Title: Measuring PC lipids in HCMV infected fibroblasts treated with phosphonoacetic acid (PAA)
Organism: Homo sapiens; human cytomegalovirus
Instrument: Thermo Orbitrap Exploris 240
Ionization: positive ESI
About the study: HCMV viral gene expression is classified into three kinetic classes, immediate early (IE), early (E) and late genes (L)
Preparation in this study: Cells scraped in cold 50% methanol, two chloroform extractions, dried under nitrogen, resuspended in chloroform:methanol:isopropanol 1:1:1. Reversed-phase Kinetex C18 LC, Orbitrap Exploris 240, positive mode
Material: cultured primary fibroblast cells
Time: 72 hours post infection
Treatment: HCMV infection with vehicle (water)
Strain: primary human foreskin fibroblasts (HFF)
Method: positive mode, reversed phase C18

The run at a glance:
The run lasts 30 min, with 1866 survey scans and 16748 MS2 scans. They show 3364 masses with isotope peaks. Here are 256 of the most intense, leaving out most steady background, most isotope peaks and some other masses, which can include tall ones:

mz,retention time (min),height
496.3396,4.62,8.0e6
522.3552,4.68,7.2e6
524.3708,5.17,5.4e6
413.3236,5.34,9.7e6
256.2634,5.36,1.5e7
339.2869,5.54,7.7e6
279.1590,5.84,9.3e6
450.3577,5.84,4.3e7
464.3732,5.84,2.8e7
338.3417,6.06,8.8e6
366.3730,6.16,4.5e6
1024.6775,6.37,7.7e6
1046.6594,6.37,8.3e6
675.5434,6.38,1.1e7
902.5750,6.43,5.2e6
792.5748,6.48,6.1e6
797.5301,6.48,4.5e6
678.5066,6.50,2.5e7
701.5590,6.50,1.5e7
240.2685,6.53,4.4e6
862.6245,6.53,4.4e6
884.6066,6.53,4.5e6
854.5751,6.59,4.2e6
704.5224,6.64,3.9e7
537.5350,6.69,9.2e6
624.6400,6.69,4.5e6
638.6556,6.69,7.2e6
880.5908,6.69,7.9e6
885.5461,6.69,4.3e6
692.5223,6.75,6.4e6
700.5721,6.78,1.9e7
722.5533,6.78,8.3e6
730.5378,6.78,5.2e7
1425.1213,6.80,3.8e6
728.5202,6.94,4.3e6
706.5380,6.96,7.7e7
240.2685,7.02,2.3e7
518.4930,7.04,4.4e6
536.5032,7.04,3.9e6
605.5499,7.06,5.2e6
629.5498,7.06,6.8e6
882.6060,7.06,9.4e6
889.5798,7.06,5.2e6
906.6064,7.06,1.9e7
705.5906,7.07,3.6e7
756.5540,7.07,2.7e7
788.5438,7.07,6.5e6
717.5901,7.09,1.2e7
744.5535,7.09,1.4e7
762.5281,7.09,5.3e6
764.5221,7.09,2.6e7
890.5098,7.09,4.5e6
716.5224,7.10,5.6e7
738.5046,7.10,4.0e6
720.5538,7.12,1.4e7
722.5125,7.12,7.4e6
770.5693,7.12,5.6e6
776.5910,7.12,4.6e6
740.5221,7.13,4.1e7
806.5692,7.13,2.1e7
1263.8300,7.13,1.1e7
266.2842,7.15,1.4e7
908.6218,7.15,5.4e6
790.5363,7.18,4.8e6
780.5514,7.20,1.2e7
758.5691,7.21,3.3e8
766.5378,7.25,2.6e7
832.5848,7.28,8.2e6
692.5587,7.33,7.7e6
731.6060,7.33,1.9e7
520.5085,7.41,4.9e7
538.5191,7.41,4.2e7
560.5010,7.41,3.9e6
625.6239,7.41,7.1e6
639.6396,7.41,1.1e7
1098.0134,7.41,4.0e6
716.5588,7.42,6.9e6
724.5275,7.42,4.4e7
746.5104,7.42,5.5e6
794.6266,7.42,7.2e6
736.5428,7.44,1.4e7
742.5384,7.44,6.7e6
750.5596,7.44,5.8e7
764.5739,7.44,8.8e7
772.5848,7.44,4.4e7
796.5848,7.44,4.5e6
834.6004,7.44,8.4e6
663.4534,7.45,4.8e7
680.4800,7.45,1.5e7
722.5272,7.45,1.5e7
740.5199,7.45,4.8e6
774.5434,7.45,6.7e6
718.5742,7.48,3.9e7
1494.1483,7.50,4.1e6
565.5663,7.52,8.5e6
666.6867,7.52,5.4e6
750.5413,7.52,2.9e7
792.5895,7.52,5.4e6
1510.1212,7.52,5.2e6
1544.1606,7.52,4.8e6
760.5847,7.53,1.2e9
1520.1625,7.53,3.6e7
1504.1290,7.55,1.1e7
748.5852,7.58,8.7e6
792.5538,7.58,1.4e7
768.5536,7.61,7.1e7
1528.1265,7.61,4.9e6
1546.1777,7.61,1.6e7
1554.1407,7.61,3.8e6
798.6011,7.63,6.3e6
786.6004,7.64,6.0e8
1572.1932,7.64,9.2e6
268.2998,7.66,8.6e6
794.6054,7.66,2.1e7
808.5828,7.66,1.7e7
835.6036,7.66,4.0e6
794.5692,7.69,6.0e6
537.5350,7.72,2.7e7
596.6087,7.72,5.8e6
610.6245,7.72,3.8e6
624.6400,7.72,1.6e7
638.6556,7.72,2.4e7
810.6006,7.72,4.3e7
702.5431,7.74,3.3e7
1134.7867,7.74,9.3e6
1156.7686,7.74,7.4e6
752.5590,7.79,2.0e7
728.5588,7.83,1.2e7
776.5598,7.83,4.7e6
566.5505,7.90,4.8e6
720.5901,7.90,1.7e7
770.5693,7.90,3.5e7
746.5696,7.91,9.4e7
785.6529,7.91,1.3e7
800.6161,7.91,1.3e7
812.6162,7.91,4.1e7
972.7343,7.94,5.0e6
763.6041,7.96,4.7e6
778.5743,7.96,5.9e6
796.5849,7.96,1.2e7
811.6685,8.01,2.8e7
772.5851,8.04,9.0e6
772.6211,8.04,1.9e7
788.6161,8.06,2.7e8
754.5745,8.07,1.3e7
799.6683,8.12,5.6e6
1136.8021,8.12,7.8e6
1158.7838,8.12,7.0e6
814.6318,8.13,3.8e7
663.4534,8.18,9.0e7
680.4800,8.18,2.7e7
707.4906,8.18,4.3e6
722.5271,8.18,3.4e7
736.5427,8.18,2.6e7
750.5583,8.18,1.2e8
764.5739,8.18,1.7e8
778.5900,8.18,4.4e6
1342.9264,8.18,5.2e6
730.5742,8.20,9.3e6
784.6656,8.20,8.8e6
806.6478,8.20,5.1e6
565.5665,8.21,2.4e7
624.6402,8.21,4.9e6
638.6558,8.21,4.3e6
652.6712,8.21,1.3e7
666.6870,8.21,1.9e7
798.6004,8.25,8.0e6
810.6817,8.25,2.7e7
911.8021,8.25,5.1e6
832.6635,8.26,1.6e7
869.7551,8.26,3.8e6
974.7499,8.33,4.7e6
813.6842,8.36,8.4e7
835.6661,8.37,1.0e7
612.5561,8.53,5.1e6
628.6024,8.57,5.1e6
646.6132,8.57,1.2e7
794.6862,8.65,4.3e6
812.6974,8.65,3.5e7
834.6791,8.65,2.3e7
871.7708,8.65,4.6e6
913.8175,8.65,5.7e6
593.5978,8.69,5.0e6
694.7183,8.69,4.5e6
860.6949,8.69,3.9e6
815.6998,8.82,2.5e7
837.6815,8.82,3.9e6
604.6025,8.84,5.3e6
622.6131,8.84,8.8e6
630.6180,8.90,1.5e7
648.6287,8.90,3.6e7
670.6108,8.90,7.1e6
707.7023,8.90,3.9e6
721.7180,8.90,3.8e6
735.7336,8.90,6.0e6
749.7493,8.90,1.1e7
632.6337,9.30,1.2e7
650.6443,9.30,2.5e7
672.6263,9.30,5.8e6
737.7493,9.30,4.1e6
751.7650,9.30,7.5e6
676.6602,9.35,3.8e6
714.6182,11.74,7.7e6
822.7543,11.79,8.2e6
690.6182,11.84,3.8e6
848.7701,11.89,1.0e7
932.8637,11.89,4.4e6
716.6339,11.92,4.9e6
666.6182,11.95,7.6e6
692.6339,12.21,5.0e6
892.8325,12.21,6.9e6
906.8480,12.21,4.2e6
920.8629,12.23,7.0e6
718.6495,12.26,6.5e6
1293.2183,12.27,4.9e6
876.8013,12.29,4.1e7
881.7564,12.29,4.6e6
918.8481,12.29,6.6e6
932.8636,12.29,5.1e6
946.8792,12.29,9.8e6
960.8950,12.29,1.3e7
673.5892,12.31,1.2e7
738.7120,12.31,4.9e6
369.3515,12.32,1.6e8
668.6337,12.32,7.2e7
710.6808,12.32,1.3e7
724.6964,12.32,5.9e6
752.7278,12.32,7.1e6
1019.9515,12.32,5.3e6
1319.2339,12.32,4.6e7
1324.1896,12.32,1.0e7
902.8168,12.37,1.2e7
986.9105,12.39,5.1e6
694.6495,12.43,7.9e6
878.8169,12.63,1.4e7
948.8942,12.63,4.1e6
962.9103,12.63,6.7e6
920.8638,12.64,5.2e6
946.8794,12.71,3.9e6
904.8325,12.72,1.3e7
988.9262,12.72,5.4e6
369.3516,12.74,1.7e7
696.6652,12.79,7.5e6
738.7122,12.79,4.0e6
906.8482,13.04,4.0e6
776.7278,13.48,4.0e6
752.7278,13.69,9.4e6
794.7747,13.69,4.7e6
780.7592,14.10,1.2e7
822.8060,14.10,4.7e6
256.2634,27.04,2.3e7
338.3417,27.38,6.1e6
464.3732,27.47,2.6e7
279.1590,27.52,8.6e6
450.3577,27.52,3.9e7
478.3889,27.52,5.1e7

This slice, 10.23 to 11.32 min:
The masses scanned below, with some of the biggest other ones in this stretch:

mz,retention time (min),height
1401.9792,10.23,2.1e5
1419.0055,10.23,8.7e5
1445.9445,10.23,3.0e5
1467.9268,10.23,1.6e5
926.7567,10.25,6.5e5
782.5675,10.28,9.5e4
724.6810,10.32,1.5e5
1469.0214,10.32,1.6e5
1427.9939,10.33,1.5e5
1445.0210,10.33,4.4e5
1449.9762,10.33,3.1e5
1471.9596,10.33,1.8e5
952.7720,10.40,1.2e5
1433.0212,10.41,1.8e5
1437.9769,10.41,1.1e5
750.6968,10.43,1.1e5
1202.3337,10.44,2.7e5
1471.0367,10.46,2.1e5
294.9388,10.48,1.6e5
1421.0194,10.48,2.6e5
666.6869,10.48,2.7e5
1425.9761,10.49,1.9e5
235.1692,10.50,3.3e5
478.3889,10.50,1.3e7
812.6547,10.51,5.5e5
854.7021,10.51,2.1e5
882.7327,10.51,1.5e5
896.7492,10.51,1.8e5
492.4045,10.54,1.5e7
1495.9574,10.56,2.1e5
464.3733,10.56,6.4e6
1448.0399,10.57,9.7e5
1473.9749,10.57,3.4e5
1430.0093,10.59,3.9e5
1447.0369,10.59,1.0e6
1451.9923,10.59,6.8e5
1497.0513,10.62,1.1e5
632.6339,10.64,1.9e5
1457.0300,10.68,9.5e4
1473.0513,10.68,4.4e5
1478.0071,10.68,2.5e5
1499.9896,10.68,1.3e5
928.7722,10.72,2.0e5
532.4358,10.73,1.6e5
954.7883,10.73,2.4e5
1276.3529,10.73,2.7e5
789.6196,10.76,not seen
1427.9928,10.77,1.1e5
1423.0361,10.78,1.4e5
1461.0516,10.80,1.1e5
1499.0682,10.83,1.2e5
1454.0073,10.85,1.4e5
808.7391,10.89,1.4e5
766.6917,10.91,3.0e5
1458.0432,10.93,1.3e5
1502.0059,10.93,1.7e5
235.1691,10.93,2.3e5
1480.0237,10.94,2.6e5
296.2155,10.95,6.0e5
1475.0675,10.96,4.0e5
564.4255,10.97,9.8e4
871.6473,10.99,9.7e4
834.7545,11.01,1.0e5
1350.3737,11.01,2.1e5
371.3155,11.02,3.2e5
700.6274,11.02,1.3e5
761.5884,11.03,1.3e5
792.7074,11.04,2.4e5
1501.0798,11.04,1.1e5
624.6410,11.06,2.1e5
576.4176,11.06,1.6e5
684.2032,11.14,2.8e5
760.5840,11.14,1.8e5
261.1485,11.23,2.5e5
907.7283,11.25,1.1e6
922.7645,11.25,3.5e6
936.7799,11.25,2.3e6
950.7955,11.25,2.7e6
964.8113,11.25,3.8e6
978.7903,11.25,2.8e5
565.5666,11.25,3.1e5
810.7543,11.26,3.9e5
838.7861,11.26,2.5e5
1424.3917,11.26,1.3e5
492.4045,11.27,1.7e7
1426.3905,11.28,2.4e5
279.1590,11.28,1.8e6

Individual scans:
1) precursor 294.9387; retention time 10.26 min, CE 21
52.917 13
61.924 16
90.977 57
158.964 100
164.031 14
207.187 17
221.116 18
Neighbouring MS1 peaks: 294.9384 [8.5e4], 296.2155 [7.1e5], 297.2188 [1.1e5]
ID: Likely salt cluster ion.

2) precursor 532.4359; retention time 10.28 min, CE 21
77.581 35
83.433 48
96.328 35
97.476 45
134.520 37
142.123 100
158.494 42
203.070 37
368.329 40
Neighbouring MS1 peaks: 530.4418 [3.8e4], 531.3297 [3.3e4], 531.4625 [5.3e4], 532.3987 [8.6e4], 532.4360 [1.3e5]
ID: Ion formula probably C33H58NO4+. Some main peaks are unassigned, so the spectrum may be mixed.

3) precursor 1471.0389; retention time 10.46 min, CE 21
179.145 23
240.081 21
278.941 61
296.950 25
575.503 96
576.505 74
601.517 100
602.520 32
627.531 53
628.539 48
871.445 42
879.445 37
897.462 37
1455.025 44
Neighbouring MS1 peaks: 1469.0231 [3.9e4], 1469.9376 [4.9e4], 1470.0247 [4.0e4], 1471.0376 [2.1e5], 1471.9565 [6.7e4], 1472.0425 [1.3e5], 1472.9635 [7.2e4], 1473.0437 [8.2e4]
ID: Ion formula probably C81H150NO17P2+. This ion alone may not settle the call. Some main peaks are unassigned, so the spectrum may be mixed.

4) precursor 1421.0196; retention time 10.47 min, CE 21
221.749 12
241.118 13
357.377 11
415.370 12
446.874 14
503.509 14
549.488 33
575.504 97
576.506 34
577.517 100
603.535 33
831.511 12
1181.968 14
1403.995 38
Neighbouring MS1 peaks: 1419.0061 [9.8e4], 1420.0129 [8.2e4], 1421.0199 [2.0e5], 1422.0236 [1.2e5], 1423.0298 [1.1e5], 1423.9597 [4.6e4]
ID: Ion formula probably C77H148NO17P2+. Some main peaks are unassigned, so the spectrum may be mixed.

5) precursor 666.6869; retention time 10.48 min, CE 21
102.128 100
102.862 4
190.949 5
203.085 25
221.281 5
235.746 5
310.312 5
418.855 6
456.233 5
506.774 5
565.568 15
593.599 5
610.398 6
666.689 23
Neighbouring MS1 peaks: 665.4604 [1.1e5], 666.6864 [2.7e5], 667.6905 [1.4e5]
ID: Formula candidates: C42H88N3O2+, score 0.33.

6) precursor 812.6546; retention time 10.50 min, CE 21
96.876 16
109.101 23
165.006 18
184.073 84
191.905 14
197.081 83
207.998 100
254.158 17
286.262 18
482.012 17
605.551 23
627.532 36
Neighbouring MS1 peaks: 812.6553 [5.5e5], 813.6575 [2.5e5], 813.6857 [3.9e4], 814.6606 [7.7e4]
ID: Formula only (level 4): ion C47H91NO7P+; adduct uncertain.
Annotated peaks:
109.101 = C8H13+
184.073 = C5H15NO4P+
197.081 = C10H13O4+
605.551 = C39H73O4+

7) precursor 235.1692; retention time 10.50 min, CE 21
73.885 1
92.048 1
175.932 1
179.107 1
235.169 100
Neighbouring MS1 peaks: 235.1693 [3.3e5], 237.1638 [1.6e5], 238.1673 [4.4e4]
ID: Ion formula probably C15H23O2+.

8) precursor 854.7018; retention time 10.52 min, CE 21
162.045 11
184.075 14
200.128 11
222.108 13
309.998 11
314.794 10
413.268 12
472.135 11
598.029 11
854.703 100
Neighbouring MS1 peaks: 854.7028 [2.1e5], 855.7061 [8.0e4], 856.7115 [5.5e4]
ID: Lipid: PC O-42:3 (C50H96NO7P, [M+H]+).
Annotated peaks:
200.128 = C10H18NO3+
413.268 = C26H37O4+
854.703 = C50H97NO7P+ precursor

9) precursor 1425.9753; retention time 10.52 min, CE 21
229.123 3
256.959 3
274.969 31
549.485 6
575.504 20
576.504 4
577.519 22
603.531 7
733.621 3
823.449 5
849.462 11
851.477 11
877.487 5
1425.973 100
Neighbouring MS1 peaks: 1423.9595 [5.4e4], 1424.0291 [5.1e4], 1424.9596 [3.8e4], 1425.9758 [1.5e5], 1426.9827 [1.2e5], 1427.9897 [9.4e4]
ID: A weak lead: CL 68:3, C77H144O17P2, [M+Na]+.

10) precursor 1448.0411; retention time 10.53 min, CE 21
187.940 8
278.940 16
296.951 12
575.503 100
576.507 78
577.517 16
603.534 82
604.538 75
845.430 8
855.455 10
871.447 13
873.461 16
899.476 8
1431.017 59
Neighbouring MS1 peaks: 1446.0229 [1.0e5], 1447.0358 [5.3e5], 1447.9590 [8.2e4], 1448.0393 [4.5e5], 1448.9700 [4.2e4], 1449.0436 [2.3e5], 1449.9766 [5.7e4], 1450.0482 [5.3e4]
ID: Composition C79H150NO17P2+; not identified further. What was isolated is the M+1 isotope of that ion.

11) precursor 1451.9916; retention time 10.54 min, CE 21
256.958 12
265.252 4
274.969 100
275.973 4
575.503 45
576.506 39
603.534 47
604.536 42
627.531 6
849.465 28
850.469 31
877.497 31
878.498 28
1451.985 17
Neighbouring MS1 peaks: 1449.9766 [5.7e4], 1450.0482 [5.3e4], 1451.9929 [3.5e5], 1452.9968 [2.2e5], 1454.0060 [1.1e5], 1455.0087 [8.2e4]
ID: C79H146NaO17P2+; most likely C79H146O17P2 as [M+Na]+. No structure assigned. Some main peaks are unassigned, so the spectrum may be mixed.

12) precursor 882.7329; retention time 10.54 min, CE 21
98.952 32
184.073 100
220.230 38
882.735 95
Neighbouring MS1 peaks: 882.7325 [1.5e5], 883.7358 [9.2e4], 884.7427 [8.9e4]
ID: Ion formula probably C52H101NO7P+. This ion alone may not settle the call.
Annotated peaks:
184.073 = C5H15NO4P+
882.735 = C52H101NO7P+ precursor

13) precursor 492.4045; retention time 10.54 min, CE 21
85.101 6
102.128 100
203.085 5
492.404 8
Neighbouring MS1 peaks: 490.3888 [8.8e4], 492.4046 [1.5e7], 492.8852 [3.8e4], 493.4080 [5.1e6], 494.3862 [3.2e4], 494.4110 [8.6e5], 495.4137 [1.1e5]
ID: Ion formula probably C30H54NO4+.
Annotated peaks:
85.101 = C6H13+
102.128 = C6H16N+
492.404 = C30H54NO4+ precursor

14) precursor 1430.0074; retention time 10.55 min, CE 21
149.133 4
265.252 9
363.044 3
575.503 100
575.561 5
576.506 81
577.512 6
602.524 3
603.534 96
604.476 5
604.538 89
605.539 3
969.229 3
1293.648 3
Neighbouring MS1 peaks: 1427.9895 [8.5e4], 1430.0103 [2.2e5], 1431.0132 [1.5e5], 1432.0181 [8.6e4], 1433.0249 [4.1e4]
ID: Elutes with scan 11, and together they fit one molecule, C79H146O17P2, as [M+Na]+ there and [M+H]+ here. That would make the ion C79H147O17P2+.

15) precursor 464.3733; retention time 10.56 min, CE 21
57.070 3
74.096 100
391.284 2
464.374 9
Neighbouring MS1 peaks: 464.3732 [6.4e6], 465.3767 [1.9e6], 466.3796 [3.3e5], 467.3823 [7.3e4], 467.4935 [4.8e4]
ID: Ion formula probably C28H50NO4+.
Annotated peaks:
74.096 = C4H12N+
464.374 = C28H50NO4+ precursor

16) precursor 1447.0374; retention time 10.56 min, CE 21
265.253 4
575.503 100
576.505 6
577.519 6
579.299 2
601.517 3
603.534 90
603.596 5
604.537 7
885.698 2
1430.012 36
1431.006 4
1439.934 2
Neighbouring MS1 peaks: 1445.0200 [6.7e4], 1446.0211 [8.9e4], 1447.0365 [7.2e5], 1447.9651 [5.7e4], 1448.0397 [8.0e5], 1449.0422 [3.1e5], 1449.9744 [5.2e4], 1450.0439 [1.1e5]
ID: Comes out with scan 11, and the two masses fit one molecule, C79H146O17P2, as [M+Na]+ there and [M+NH4]+ here. That would make the ion C79H150NO17P2+.

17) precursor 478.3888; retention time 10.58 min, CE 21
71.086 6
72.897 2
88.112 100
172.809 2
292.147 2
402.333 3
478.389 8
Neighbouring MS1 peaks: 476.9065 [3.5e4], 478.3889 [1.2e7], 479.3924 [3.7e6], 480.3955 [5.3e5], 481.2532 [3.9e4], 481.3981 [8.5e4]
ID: Ion formula probably C29H52NO4+. Likely class: Steroids and steroid derivatives.
Annotated peaks:
71.086 = C5H11+
88.112 = C5H14N+
478.389 = C29H52NO4+ precursor

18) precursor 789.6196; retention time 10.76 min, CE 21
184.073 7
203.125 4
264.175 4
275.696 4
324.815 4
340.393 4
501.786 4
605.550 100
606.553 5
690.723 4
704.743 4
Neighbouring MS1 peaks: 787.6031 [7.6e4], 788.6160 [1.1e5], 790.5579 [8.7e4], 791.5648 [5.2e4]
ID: Ion formula probably C44H87NO8P+. What was isolated is the M+1 isotope of that ion.

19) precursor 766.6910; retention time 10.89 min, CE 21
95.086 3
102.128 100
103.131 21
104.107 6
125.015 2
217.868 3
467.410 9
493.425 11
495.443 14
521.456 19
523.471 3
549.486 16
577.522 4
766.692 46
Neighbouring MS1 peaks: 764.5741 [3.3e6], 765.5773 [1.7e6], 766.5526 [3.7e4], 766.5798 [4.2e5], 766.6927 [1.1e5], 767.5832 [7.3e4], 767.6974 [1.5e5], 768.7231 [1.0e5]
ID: Unassigned. The spectrum may be mixed.

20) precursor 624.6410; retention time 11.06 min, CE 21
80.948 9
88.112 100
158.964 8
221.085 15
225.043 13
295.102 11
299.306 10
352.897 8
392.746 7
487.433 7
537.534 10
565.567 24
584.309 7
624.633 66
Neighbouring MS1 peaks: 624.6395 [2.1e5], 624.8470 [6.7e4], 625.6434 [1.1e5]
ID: Mass differences fit C3H9N to 565.567. Formula candidates: C39H82N3O2+, score 0.09.

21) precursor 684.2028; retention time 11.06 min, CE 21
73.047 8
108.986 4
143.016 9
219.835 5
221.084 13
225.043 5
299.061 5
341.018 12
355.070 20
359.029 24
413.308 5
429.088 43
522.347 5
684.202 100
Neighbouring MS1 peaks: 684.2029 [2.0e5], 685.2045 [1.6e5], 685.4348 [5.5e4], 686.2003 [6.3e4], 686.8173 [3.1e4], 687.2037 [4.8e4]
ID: Likely siloxane background ion.

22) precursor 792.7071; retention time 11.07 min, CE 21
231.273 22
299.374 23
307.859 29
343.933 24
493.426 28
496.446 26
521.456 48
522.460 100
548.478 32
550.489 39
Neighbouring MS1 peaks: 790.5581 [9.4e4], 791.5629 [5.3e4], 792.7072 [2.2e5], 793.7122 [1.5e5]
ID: Composition C49H94NO6+; not identified further.

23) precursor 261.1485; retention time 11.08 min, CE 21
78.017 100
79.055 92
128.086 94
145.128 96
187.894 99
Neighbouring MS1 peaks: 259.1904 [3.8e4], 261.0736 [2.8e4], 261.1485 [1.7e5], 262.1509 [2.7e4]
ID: Ion formula probably C16H21O3+. A better scan would help confirm this.

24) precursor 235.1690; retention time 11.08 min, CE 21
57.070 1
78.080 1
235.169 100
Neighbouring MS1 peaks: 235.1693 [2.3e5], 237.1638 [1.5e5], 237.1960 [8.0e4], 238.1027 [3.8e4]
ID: C15H23O2+; most likely C15H22O2 as [M+H]+. No structure assigned. A better scan would help confirm this.
Possible structures for C15H22O2 [M+H]+ (probability):
3,5-Ditert-butyl-4-hydroxybenzaldehyde, CC(C)(C)c1cc(C=O)cc(C(C)(C)C)c1O: 0.32
3,5-Di-tert-butylsalicylaldehyde, CC(C)(C)c1cc(C=O)c(O)c(C(C)(C)C)c1: 0.08
something else: 0.60
Annotated peaks:
57.070 = C4H9+
235.169 = C15H23O2+ precursor

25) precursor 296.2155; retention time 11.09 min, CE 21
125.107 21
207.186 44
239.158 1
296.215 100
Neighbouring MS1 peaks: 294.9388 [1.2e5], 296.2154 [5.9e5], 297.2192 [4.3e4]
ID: Ion formula probably C16H30N3S+.
Annotated peaks:
125.107 = C7H13N2+
207.186 = C13H23N2+ (loss of C3H7NS)
296.215 = C16H30N3S+ precursor

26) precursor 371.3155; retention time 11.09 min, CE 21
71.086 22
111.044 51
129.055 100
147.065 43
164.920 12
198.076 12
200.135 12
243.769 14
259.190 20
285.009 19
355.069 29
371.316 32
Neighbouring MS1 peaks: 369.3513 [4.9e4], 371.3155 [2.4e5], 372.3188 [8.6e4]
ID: Likely Di(2-ethylhexyl) adipate, CCCCC(CC)COC(=O)CCCCC(=O)OCC(CC)CCCC (C22H42O4, [M+H]+).
Possible structures for C22H42O4 [M+H]+ (probability):
Di(2-ethylhexyl) adipate, CCCCC(CC)COC(=O)CCCCC(=O)OCC(CC)CCCC: 0.71
Dioctyl adipate, CCCCCCCCOC(=O)CCCCC(=O)OCCCCCCCC: 0.07
something else: 0.22
Annotated peaks:
71.086 = C5H11+
111.044 = C6H7O2+
129.055 = C6H9O3+
147.065 = C6H11O4+
259.190 = C14H27O4+ from *OC(=O)CCCCC(=O)OCC(CC)CCCC
371.316 = C22H43O4+ precursor

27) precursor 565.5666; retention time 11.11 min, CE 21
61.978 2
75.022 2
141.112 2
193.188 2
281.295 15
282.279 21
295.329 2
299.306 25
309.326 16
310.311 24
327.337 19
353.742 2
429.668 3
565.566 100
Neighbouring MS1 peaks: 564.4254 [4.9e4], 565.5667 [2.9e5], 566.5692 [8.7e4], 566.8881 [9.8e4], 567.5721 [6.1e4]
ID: Likely N-[2-(hexadecanoylamino)ethyl]octadecanamide, CCCCCCCCCCCCCCCCCC(=O)NCCNC(=O)CCCCCCCCCCCCCCC or a close isomer (C36H72N2O2, [M+H]+).
Annotated peaks:
281.295 = C18H37N2+
282.279 = C18H36NO+
299.306 = C18H39N2O+
309.326 = C20H41N2+
310.311 = C20H40NO+
327.337 = C20H43N2O+
565.566 = C36H73N2O2+ precursor

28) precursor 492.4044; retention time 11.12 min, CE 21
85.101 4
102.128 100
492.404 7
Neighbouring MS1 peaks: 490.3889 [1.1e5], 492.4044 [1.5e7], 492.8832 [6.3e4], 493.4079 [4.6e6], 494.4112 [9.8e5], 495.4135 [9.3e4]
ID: Ion formula probably C30H54NO4+. A better scan would help confirm this.

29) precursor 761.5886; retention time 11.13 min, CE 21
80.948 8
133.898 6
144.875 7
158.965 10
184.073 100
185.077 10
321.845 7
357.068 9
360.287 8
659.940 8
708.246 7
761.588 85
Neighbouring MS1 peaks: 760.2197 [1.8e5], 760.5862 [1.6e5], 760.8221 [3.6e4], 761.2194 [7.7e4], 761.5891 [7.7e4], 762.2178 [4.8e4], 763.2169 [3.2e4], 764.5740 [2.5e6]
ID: Likely the lipid PC 34:1 (C42H82NO8P, [M+H]+). What was isolated is the M+1 isotope of that ion. The spectrum may be mixed.

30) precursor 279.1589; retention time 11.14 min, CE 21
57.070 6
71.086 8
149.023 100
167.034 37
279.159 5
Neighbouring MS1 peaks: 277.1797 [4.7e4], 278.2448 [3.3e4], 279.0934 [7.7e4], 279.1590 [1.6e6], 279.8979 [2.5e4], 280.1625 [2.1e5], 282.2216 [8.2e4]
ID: Tentatively MEHP, CCCCC(CC)COC(=O)c1ccccc1C(=O)O (C16H22O4, [M+H]+). Likely class: Benzene and substituted derivatives.
Possible structures for C16H22O4 [M+H]+ (probability):
MEHP, CCCCC(CC)COC(=O)c1ccccc1C(=O)O: 0.67
Octyl hydrogen phthalate, CCCCCCCCOC(=O)c1ccccc1C(=O)O: 0.04
something else: 0.29
Annotated peaks:
57.070 = C4H9+
71.086 = C5H11+
149.023 = C8H5O3+
167.034 = C8H7O4+
279.159 = C16H23O4+ precursor

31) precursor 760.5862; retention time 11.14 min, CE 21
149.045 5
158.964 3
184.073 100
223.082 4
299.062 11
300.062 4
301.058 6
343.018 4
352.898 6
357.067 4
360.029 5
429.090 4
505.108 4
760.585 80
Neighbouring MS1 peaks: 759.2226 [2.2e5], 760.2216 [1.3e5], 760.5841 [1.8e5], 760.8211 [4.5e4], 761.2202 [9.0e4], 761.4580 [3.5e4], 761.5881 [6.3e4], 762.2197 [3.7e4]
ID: C42H83NO8P+; most likely C42H82NO8P as [M+H]+. No structure assigned. The spectrum may be mixed.
Annotated peaks:
149.045 = C5H9O5+
184.073 = C5H15NO4P+
760.585 = C42H83NO8P+ precursor

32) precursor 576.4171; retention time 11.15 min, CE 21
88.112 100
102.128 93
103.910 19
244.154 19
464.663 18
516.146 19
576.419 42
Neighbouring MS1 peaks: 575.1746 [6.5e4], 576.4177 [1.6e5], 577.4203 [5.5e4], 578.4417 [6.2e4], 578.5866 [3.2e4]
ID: Formula candidates: C34H59NO4P+, score 0.23.

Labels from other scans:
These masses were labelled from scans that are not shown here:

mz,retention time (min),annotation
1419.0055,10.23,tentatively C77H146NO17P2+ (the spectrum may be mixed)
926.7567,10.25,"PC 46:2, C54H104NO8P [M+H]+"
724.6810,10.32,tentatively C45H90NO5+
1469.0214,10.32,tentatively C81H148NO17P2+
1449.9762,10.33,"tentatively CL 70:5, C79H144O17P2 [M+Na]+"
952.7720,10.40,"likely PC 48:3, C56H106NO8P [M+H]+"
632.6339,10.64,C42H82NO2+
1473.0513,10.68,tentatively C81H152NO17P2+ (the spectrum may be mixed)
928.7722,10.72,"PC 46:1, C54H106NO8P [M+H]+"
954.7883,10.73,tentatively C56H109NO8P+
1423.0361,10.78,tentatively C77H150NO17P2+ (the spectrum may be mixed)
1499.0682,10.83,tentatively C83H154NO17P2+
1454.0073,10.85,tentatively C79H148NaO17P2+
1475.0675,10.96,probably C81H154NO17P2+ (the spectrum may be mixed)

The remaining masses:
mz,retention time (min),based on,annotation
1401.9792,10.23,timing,probably [M+H]+ of the molecule that gives 1419.0055 (tentatively C77H142O17P2)
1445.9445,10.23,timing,probably [M+2Na-H]+ of the molecule that gives 1419.0055 (tentatively C77H142O17P2)
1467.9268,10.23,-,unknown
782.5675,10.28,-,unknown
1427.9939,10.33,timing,probably [M+H]+ of the molecule that gives 1449.9762 (tentatively CL 70:5)
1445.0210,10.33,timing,probably [M+NH4]+ of the molecule that gives 1449.9762 (tentatively CL 70:5)
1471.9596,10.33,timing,probably [M+2Na-H]+ of the molecule that gives 1449.9762 (tentatively CL 70:5)
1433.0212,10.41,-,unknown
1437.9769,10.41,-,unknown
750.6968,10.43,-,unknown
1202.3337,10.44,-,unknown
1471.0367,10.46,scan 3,tentatively C81H150NO17P2+ (the spectrum may be mixed)
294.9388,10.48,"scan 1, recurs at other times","probably a salt cluster ion (perhaps background, or a peak's tail)"
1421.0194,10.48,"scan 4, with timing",probably [M+NH4]+ of the molecule that gives 1425.9761 (tentatively CL 68:3)
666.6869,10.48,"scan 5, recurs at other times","unknown (perhaps background, or a peak's tail)"
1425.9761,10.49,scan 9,"tentatively CL 68:3, C77H144O17P2 [M+Na]+"
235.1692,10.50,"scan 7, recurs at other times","tentatively C15H23O2+ (perhaps background, or a peak's tail)"
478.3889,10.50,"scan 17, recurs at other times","tentatively C29H52NO4+ (perhaps background, or a peak's tail)"
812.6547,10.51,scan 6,C47H91NO7P+
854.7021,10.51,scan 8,"PC O-42:3, C50H96NO7P [M+H]+"
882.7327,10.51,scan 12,tentatively C52H101NO7P+
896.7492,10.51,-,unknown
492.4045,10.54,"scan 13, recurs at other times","tentatively C30H54NO4+ (perhaps background, or a peak's tail)"
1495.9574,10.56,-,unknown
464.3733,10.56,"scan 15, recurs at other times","tentatively C28H50NO4+ (perhaps background, or a peak's tail)"
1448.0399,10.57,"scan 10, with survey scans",probably an isotope peak of 1447.0369
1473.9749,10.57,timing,probably [M+2Na-H]+ of the molecule that gives 1451.9923 (C79H146O17P2)
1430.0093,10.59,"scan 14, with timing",probably [M+H]+ of the molecule that gives 1451.9923 (C79H146O17P2)
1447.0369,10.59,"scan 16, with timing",probably [M+NH4]+ of the molecule that gives 1451.9923 (C79H146O17P2)
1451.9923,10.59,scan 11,probably C79H146O17P2 [M+Na]+ (the spectrum may be mixed)
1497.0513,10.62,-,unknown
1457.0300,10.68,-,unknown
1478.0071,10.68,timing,probably [M+Na]+ of the molecule that gives 1473.0513 (tentatively C81H148O17P2)
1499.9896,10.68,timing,probably [M+2Na-H]+ of the molecule that gives 1473.0513 (tentatively C81H148O17P2)
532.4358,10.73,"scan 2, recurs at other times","tentatively C33H58NO4+ (the spectrum may be mixed) (perhaps background, or a peak's tail)"
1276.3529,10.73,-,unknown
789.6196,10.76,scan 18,"perhaps an isotope peak of C44H87NO8P+ (not in the survey scan, so doubtful)"
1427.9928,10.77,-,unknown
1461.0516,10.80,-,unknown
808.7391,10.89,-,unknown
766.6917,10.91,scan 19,unknown
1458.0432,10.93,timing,probably [M+H]+ of the molecule that gives 1475.0675 (C81H150O17P2)
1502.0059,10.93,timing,probably [M+2Na-H]+ of the molecule that gives 1475.0675 (C81H150O17P2)
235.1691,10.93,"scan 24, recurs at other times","probably C15H22O2 [M+H]+ (perhaps background, or a peak's tail)"
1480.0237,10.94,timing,probably [M+Na]+ of the molecule that gives 1475.0675 (C81H150O17P2)
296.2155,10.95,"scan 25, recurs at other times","tentatively C16H30N3S+ (perhaps background, or a peak's tail)"
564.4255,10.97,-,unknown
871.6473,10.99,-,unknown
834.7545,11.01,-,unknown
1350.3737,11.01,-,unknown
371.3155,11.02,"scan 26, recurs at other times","likely Di(2-ethylhexyl) adipate, C22H42O4 [M+H]+, usually a lab contaminant (perhaps background, or a peak's tail)"
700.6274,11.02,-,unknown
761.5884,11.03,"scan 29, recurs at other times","perhaps an isotope peak of C42H83NO8P+ (perhaps background, or a peak's tail)"
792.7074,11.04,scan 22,probably C49H94NO6+
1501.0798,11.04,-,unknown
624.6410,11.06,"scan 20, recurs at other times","unknown (perhaps background, or a peak's tail)"
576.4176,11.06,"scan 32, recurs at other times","unknown (perhaps background, or a peak's tail)"
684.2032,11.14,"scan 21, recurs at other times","probably a siloxane background ion (perhaps background, or a peak's tail)"
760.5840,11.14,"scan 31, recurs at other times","probably C42H82NO8P [M+H]+ (the spectrum may be mixed) (perhaps background, or a peak's tail)"
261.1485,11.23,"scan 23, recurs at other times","tentatively C16H21O3+ (perhaps background, or a peak's tail)"
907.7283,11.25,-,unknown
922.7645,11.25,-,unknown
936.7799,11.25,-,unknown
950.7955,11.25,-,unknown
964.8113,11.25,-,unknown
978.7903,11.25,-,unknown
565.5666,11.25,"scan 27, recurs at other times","likely N-[2-(hexadecanoylamino)ethyl]octadecanamide or an isomer, C36H72N2O2 [M+H]+, usually a lab contaminant (perhaps background, or a peak's tail)"
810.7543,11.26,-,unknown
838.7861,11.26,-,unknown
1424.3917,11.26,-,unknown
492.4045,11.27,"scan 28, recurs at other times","tentatively C30H54NO4+ (perhaps background, or a peak's tail)"
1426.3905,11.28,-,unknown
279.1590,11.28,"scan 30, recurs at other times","tentatively MEHP, C16H22O4 [M+H]+, usually a lab contaminant (perhaps background, or a peak's tail)"

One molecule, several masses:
- At 10.23 min, 3 masses probably come from one molecule, C77H142O17P2: 1419.0055 [M+NH4]+, 1401.9792 [M+H]+ and 1445.9445 [M+2Na-H]+.
- At 10.33 min, 4 masses probably come from one molecule, tentatively CL 70:5 (C79H144O17P2): 1449.9762 [M+Na]+, 1427.9939 [M+H]+, 1445.0210 [M+NH4]+ and 1471.9596 [M+2Na-H]+.
- At 10.49 min, 2 masses probably come from one molecule, tentatively CL 68:3 (C77H144O17P2): 1425.9761 [M+Na]+ and 1421.0194 [M+NH4]+.
- At 10.59 min, 4 masses probably come from one molecule, C79H146O17P2: 1451.9923 [M+Na]+, 1430.0093 [M+H]+, 1447.0369 [M+NH4]+ and 1473.9749 [M+2Na-H]+.
- At 10.68 min, 3 masses probably come from one molecule, C81H148O17P2: 1473.0513 [M+NH4]+, 1478.0071 [M+Na]+ and 1499.9896 [M+2Na-H]+.
- At 10.96 min, 4 masses probably come from one molecule, C81H150O17P2: 1475.0675 [M+NH4]+, 1458.0432 [M+H]+, 1480.0237 [M+Na]+ and 1502.0059 [M+2Na-H]+.